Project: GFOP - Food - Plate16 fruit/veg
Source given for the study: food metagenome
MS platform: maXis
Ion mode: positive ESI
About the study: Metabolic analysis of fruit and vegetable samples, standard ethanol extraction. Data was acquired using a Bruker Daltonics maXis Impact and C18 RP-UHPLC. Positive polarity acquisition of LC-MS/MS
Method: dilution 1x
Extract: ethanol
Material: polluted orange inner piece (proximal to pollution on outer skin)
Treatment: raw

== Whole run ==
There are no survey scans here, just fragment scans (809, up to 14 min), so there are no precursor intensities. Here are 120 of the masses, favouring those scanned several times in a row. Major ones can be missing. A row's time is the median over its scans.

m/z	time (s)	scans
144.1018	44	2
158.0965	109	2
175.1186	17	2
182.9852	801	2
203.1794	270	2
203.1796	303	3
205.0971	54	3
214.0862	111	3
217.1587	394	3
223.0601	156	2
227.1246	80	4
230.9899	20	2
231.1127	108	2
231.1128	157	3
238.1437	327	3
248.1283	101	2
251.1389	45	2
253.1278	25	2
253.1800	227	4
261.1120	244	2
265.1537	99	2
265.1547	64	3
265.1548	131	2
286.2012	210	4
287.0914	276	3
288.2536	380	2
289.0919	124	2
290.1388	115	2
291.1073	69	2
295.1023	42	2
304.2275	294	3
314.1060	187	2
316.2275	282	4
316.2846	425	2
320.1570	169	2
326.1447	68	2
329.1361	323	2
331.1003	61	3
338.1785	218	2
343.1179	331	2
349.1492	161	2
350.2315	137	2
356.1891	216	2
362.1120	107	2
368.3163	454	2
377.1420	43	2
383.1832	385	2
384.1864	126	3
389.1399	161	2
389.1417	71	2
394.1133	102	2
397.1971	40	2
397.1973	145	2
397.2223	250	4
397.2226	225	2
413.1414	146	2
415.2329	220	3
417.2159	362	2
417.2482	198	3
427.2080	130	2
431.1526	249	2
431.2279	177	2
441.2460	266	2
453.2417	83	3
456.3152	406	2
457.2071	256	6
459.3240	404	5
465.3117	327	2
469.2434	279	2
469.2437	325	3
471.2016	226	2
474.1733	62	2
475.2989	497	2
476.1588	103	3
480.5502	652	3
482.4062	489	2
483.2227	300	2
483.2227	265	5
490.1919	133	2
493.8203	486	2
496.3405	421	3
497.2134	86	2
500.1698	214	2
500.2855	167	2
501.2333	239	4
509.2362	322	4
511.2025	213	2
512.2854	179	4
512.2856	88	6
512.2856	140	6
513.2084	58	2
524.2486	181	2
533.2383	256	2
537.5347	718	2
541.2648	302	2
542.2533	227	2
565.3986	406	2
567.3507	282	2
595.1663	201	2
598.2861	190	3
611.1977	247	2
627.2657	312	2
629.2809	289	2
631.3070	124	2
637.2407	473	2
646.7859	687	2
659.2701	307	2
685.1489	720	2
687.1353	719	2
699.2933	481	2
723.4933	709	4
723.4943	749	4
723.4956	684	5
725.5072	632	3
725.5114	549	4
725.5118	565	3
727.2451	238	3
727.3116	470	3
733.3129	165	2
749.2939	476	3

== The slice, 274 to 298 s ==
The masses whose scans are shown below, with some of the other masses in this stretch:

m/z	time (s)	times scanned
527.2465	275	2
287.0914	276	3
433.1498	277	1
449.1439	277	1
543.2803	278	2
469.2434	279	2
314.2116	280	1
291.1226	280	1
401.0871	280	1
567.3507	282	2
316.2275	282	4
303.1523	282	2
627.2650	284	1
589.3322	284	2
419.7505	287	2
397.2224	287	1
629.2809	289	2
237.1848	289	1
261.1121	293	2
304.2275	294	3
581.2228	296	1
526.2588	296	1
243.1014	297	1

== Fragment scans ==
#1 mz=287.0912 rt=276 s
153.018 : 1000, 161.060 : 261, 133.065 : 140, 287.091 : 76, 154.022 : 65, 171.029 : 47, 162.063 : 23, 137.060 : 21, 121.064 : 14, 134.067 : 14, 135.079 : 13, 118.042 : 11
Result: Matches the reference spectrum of isosakuranetin. Formula C16H14O5, ion [M+H]+, structure COc1ccc(C2CC(=O)c3c(O)cc(O)cc3O2)cc1. Class: Phenylpropanoids and polyketides / Flavonoids.
Assigned peaks:
  287.091 = C16H15O5+ precursor
  161.060 = C10H9O2+
  153.018 = C7H5O4+
  137.060 = C8H9O2+
  133.065 = C9H9O+
  121.064 = C8H9O+

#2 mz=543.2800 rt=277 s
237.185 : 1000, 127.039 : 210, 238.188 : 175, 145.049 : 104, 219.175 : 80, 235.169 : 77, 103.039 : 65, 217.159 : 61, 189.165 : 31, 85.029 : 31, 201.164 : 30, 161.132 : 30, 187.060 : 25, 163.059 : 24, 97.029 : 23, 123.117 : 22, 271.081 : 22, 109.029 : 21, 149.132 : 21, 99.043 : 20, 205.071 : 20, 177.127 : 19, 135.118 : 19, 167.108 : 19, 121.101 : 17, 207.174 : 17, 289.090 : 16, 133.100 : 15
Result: Composition C27H43O11+; not identified further.
Assigned peaks:
  237.185 = C15H25O2+
  235.169 = C15H23O2+
  219.175 = C15H23O+
  217.159 = C15H21O+
  145.049 = C6H9O4+
  127.039 = C6H7O3+
  103.039 = C4H7O3+

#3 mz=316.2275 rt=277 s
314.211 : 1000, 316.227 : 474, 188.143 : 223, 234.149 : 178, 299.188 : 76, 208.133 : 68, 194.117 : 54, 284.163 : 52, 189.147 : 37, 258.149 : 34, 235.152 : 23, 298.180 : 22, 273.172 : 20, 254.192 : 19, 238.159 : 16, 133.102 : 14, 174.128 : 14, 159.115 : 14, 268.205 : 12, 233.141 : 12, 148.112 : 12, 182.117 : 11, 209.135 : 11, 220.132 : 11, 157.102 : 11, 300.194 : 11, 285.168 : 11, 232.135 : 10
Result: C20H30NO2+; most likely C20H29NO2 as [M+H]+. No structure assigned.

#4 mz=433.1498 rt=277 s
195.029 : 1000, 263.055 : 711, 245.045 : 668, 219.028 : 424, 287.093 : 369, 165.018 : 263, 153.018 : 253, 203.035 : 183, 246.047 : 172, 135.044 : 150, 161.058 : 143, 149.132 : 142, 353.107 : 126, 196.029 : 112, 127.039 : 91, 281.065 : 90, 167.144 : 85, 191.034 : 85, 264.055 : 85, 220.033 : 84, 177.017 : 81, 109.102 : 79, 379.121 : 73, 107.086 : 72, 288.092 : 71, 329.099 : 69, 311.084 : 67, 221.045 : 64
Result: C22H25O9+; most likely C22H24O9 as [M+H]+. No structure assigned. Class: Flavonoids.
Assigned peaks:
  281.065 = C13H13O7+
  263.055 = C13H11O6+
  245.045 = C13H9O5+
  219.028 = C11H7O5+
  203.035 = C11H7O4+
  195.029 = C9H7O5+
  191.034 = C10H7O4+
  177.017 = C9H5O4+
  167.144 = C11H19O+
  165.018 = C8H5O4+
  153.018 = C7H5O4+
  149.132 = C11H17+
  135.044 = C8H7O2+
  127.039 = C6H7O3+
  107.086 = C8H11+
Chance of each structure for C22H24O9 [M+H]+:
  Isosakuranetin 7-O-rhamnoside, COc1ccc(C2CC(=O)c3c(O)cc(OC4OC(C)C(O)C(O)C4O)cc3O2)cc1 (6%)
  COc1ccc(C2CC(=O)c3c(O)cc(O)c(C4OC(C)C(O)C(O)C4O)c3O2)cc1 (in silico) (4%)
  something else (90%)

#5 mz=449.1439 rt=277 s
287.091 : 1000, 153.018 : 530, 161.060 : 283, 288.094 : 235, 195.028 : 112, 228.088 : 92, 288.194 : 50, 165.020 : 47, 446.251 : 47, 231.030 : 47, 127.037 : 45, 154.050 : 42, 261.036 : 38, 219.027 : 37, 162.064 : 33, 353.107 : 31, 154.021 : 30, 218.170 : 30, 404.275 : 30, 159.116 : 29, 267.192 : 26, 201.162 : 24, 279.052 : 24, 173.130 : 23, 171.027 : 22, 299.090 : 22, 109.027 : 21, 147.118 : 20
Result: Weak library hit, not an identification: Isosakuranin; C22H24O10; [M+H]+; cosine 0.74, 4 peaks. Neutral losses: C6H10O5 to 287.091.

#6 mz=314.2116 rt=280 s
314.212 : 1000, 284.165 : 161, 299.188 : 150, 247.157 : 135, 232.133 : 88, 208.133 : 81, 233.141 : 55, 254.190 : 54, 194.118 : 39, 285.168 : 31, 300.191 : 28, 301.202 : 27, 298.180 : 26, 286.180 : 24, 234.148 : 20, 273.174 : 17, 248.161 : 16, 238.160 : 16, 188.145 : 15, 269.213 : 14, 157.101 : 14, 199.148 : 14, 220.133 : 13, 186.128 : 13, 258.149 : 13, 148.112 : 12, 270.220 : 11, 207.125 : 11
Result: Best ion formula, uncertain: C20H28NO2+.
Assigned peaks:
  314.212 = C20H28NO2+ precursor
  299.188 = C19H25NO2+•
  298.180 = C19H24NO2+
  286.180 = C18H24NO2+
  284.165 = C18H22NO2+
  258.149 = C16H20NO2+
  254.190 = C18H24N+
  247.157 = C15H21NO2+•
  238.160 = C17H20N+
  234.148 = C14H20NO2+
  233.141 = C14H19NO2+•
  232.133 = C14H18NO2+
  220.133 = C13H18NO2+
  208.133 = C12H18NO2+
  199.148 = C15H19+
  194.118 = C11H16NO2+
  186.128 = C13H16N+
  157.101 = C12H13+
  148.112 = C10H14N+

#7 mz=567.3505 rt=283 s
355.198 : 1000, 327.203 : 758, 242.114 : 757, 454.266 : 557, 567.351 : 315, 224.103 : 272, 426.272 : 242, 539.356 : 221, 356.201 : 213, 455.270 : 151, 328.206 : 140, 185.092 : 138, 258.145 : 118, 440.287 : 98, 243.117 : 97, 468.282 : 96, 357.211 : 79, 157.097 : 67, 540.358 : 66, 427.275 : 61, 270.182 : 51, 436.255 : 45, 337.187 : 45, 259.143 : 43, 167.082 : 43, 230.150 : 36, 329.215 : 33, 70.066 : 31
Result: C27H47N6O7+; most likely C27H46N6O7 as [M+H]+. No structure assigned. Class: Carboxylic acids and derivatives.
Assigned peaks:
  567.351 = C27H47N6O7+ precursor
  539.356 = C26H47N6O6+
  468.282 = C22H38N5O6+
  454.266 = C21H36N5O6+
  440.287 = C21H38N5O5+
  436.255 = C21H34N5O5+
  426.272 = C20H36N5O5+
  355.198 = C16H27N4O5+
  337.187 = C16H25N4O4+
  327.203 = C15H27N4O4+
  270.182 = C13H24N3O3+
  258.145 = C11H20N3O4+
  242.114 = C10H16N3O4+
  224.103 = C10H14N3O3+
  185.092 = C8H13N2O3+
  167.082 = C8H11N2O2+
  157.097 = C7H13N2O2+
Chance of each structure for C27H46N6O7 [M+H]+:
  Cyclo(glycylleucylvalylleucylprolylseryl), CC(C)CC1N=C(O)C(C(C)C)N=C(O)C(CC(C)C)N=C(O)CN=C(O)C(CO)N=C(O)C2CCCN2C1=O (9%)
  CCC(C)C1NC(=O)CNC(=O)C(CO)NC(=O)C2CCCN2C(=O)C(C(C)CC)NC(=O)C(C(C)C)NC1=O (in silico) (6%)
  something else (85%)

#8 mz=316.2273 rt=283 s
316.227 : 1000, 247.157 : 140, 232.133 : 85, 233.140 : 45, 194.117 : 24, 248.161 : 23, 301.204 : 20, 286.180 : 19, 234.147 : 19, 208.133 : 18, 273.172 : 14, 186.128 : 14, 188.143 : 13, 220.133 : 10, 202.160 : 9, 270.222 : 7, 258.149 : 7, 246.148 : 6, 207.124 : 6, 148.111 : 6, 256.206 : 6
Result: Composition C20H30NO2+; not identified further.
Assigned peaks:
  316.227 = C20H30NO2+ precursor
  301.204 = C19H27NO2+•
  286.180 = C18H24NO2+
  270.222 = C19H28N+
  258.149 = C16H20NO2+
  256.206 = C18H26N+
  247.157 = C15H21NO2+•
  246.148 = C15H20NO2+
  232.133 = C14H18NO2+
  220.133 = C13H18NO2+
  208.133 = C12H18NO2+
  202.160 = C14H20N+
  194.117 = C11H16NO2+
  188.143 = C13H18N+
  186.128 = C13H16N+
  148.111 = C10H14N+

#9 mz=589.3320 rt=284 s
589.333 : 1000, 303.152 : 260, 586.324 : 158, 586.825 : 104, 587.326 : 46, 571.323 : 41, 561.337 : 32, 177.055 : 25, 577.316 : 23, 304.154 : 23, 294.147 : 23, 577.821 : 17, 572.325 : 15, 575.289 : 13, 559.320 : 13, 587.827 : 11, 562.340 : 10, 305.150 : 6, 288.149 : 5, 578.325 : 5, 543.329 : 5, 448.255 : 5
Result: Appears at about the same time as scan 7, and the two masses fit one molecule, C27H46N6O7, as [M+H]+ there and [M+Na]+ here. The ion is then C27H46N6NaO7+.
Assigned peaks:
  571.323 = C27H44N6NaO6+
  561.337 = C26H46N6NaO6+
  559.320 = C26H44N6NaO6+
  303.152 = C11H24N2NaO6+
  177.055 = C10H9O3+

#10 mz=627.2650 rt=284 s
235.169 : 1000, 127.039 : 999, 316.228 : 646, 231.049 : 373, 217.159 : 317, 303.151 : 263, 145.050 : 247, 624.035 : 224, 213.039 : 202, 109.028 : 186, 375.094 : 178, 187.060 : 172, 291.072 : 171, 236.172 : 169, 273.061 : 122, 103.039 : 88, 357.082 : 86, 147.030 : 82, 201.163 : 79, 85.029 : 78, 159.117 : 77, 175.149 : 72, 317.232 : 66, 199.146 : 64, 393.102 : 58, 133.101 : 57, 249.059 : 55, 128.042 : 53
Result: C30H43O14+; most likely C30H42O14 as [M+H]+. No structure assigned.
Assigned peaks:
  393.102 = C15H21O12+
  357.082 = C15H17O10+
  291.072 = C11H15O9+
  273.061 = C11H13O8+
  249.059 = C9H13O8+
  235.169 = C15H23O2+
  231.049 = C9H11O7+
  217.159 = C15H21O+
  213.039 = C9H9O6+
  201.163 = C15H21+
  187.060 = C8H11O5+
  159.117 = C12H15+
  147.030 = C5H7O5+
  145.050 = C6H9O4+
  133.101 = C10H13+
  127.039 = C6H7O3+
  109.028 = C6H5O2+
  103.039 = C4H7O3+
  85.029 = C4H5O2+

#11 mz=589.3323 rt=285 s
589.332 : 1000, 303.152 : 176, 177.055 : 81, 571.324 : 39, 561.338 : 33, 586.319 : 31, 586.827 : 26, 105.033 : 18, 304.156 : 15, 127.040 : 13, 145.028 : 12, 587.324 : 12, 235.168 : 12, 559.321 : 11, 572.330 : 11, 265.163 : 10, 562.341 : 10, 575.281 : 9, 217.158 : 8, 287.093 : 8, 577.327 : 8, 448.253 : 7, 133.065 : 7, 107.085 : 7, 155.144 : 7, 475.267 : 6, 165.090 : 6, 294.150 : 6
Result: Appears at about the same time as scan 7, and the two masses fit one molecule, C27H46N6O7, as [M+H]+ there and [M+Na]+ here. The ion is then C27H46N6NaO7+.
Assigned peaks:
  589.332 = C27H46N6NaO7+ precursor
  561.338 = C26H46N6NaO6+
  559.321 = C26H44N6NaO6+
  448.253 = C20H35N5NaO5+
  303.152 = C11H24N2NaO6+
  287.093 = C17H11N4O+
  265.163 = C11H22N4NaO2+
  217.158 = C15H21O+
  177.055 = C10H9O3+
  145.028 = C9H5O2+
  133.065 = C9H9O+
  127.040 = C6H7O3+
  105.033 = C7H5O+

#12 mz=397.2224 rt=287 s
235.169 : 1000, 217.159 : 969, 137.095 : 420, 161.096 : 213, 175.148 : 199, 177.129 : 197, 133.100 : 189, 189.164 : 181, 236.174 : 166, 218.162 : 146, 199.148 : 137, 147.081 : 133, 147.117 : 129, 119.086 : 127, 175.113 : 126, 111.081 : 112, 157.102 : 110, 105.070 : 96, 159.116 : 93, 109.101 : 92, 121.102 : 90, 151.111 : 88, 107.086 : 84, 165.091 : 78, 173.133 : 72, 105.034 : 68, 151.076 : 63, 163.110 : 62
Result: C21H33O7+; most likely C21H32O7 as [M+H]+. No structure assigned.
Assigned peaks:
  235.169 = C15H23O2+
  217.159 = C15H21O+
  199.148 = C15H19+
  189.164 = C14H21+
  175.148 = C13H19+
  173.133 = C13H17+
  165.091 = C10H13O2+
  161.096 = C11H13O+
  159.116 = C12H15+
  157.102 = C12H13+
  151.111 = C10H15O+
  147.117 = C11H15+
  147.081 = C10H11O+
  137.095 = C9H13O+
  133.100 = C10H13+
  121.102 = C9H13+
  119.086 = C9H11+
  111.081 = C7H11O+
  109.101 = C8H13+
  107.086 = C8H11+
  105.070 = C8H9+
  105.034 = C7H5O+

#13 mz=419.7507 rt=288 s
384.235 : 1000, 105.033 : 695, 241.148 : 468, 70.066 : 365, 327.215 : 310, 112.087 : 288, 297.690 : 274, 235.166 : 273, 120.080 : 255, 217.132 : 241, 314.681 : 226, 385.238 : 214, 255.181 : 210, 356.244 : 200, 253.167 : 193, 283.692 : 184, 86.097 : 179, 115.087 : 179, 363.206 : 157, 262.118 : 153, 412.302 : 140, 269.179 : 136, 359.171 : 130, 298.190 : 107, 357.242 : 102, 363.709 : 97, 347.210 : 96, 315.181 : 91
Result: Small ions: 115.087 C5H11N2O+, 112.087 C5H10N3+, 86.097 C5H12N+. Commonly read as 86.097 (leucine or isoleucine immonium), though other structures fit.

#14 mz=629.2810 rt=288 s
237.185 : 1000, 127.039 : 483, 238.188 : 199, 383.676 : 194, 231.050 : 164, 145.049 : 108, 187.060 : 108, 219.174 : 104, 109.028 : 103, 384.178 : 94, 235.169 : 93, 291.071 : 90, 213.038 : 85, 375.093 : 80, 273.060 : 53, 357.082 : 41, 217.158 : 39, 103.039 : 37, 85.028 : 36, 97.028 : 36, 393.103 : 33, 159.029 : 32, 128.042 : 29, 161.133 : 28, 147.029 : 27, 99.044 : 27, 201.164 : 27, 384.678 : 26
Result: C30H45O14+; most likely C30H44O14 as [M+H]+. No structure assigned.
Assigned peaks:
  375.093 = C15H19O11+
  357.082 = C15H17O10+
  291.071 = C11H15O9+
  273.060 = C11H13O8+
  237.185 = C15H25O2+
  235.169 = C15H23O2+
  231.050 = C9H11O7+
  219.174 = C15H23O+
  213.038 = C9H9O6+
  187.060 = C8H11O5+
  145.049 = C6H9O4+
  127.039 = C6H7O3+
  109.028 = C6H5O2+

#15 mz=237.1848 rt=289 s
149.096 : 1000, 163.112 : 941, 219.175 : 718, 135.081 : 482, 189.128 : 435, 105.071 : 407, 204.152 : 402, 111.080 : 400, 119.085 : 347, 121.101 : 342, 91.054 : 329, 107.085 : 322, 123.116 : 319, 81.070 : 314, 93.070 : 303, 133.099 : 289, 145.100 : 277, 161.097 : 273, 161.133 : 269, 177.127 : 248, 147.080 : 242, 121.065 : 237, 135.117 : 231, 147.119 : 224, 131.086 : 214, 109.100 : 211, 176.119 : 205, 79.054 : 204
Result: Composition C15H25O2+; not identified further. Class: Prenol lipids.
Assigned peaks:
  189.128 = C13H17O+
  177.127 = C12H17O+
  176.119 = C12H16O+•
  163.112 = C11H15O+
  161.133 = C12H17+
  149.096 = C10H13O+
  135.117 = C10H15+
  135.081 = C9H11O+
  123.116 = C9H15+
  121.101 = C9H13+
  121.065 = C8H9O+
  119.085 = C9H11+
  111.080 = C7H11O+
  109.100 = C8H13+
  107.085 = C8H11+
  93.070 = C7H9+
  91.054 = C7H7+
  81.070 = C6H9+
  79.054 = C6H7+

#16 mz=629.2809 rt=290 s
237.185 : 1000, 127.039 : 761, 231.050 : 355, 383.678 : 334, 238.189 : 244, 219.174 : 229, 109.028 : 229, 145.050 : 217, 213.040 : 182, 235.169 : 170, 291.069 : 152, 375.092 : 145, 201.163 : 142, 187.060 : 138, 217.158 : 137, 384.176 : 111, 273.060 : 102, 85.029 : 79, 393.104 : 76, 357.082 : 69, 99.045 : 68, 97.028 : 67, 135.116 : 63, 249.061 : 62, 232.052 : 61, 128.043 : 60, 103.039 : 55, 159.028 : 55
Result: C30H45O14+; most likely C30H44O14 as [M+H]+. No structure assigned.
Assigned peaks:
  393.104 = C15H21O12+
  375.092 = C15H19O11+
  357.082 = C15H17O10+
  273.060 = C11H13O8+
  249.061 = C9H13O8+
  237.185 = C15H25O2+
  235.169 = C15H23O2+
  231.050 = C9H11O7+
  219.174 = C15H23O+
  217.158 = C15H21O+
  213.040 = C9H9O6+
  201.163 = C15H21+
  187.060 = C8H11O5+
  159.028 = C6H7O5+
  145.050 = C6H9O4+
  127.039 = C6H7O3+
  109.028 = C6H5O2+
  103.039 = C4H7O3+
  99.045 = C5H7O2+
  97.028 = C5H5O2+
  85.029 = C4H5O2+

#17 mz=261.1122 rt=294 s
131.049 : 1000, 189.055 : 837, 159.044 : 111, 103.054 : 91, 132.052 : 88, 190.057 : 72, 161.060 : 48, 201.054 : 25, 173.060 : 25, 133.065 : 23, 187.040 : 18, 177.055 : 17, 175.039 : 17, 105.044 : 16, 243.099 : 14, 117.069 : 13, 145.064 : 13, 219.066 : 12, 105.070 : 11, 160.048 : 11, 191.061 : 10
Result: C15H17O4+; most likely C15H16O4 as [M+H]+. No structure assigned. Class: Coumarins and derivatives.
Assigned peaks:
  189.055 = C11H9O3+
  161.060 = C10H9O2+
  159.044 = C10H7O2+
  131.049 = C9H7O+
  103.054 = C8H7+
Chance of each structure:
  Meranzin, COc1ccc2ccc(=O)oc2c1CC(O)C(C)(C)O as [M+H-H2O]+ (13%)
  Isomeranzin, COc1ccc2ccc(=O)oc2c1CC(=O)C(C)C as [M+H]+ (9%)
  Meranzin, COc1ccc2ccc(=O)oc2c1CC1OC1(C)C as [M+H]+ (8%)
  something else (70%)

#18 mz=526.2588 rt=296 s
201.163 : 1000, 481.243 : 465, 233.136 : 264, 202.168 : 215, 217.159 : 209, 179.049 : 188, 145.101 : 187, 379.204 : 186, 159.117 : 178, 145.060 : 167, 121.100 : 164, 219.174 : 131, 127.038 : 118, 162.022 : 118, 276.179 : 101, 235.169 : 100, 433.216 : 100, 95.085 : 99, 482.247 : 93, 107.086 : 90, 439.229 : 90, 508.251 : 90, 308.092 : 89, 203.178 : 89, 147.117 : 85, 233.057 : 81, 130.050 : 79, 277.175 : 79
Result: Small ions: 159.117 C12H15+, 147.117 C11H15+, 145.101 C11H13+, 145.060 C5H9N2O3+, 130.050 C5H8NO3+, 95.085 C7H11+.

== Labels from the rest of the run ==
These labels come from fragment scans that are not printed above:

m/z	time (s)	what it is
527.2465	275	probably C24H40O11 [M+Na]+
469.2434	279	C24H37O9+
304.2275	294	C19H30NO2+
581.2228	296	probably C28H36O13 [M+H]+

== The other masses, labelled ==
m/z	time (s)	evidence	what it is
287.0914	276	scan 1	putatively isosakuranetin, C16H14O5 [M+H]+
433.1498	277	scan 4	probably C22H24O9 [M+H]+
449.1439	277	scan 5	unknown
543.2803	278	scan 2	C27H43O11+
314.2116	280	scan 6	tentatively C20H28NO2+
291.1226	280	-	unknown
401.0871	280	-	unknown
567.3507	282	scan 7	probably C27H46N6O7 [M+H]+
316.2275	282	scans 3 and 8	probably C20H29NO2 [M+H]+
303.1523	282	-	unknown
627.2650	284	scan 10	probably C30H42O14 [M+H]+
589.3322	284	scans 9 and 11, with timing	probably [M+Na]+ of the molecule that gives 567.3507 (C27H46N6O7)
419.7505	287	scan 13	unknown
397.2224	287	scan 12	probably C21H32O7 [M+H]+
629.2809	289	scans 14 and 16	probably C30H44O14 [M+H]+
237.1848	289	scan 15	C15H25O2+
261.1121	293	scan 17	probably C15H16O4 [M+H]+
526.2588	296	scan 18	unknown
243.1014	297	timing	probably [M+H-H2O]+ of the molecule that gives 261.1121 (C15H16O4)

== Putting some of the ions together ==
- At 282 s, 2 masses probably come from one molecule, C27H46N6O7: 567.3507 [M+H]+ and 589.3322 [M+Na]+.
- At 293 s, 2 masses probably come from one molecule, C15H16O4: 261.1121 [M+H]+ and 243.1014 [M+H-H2O]+.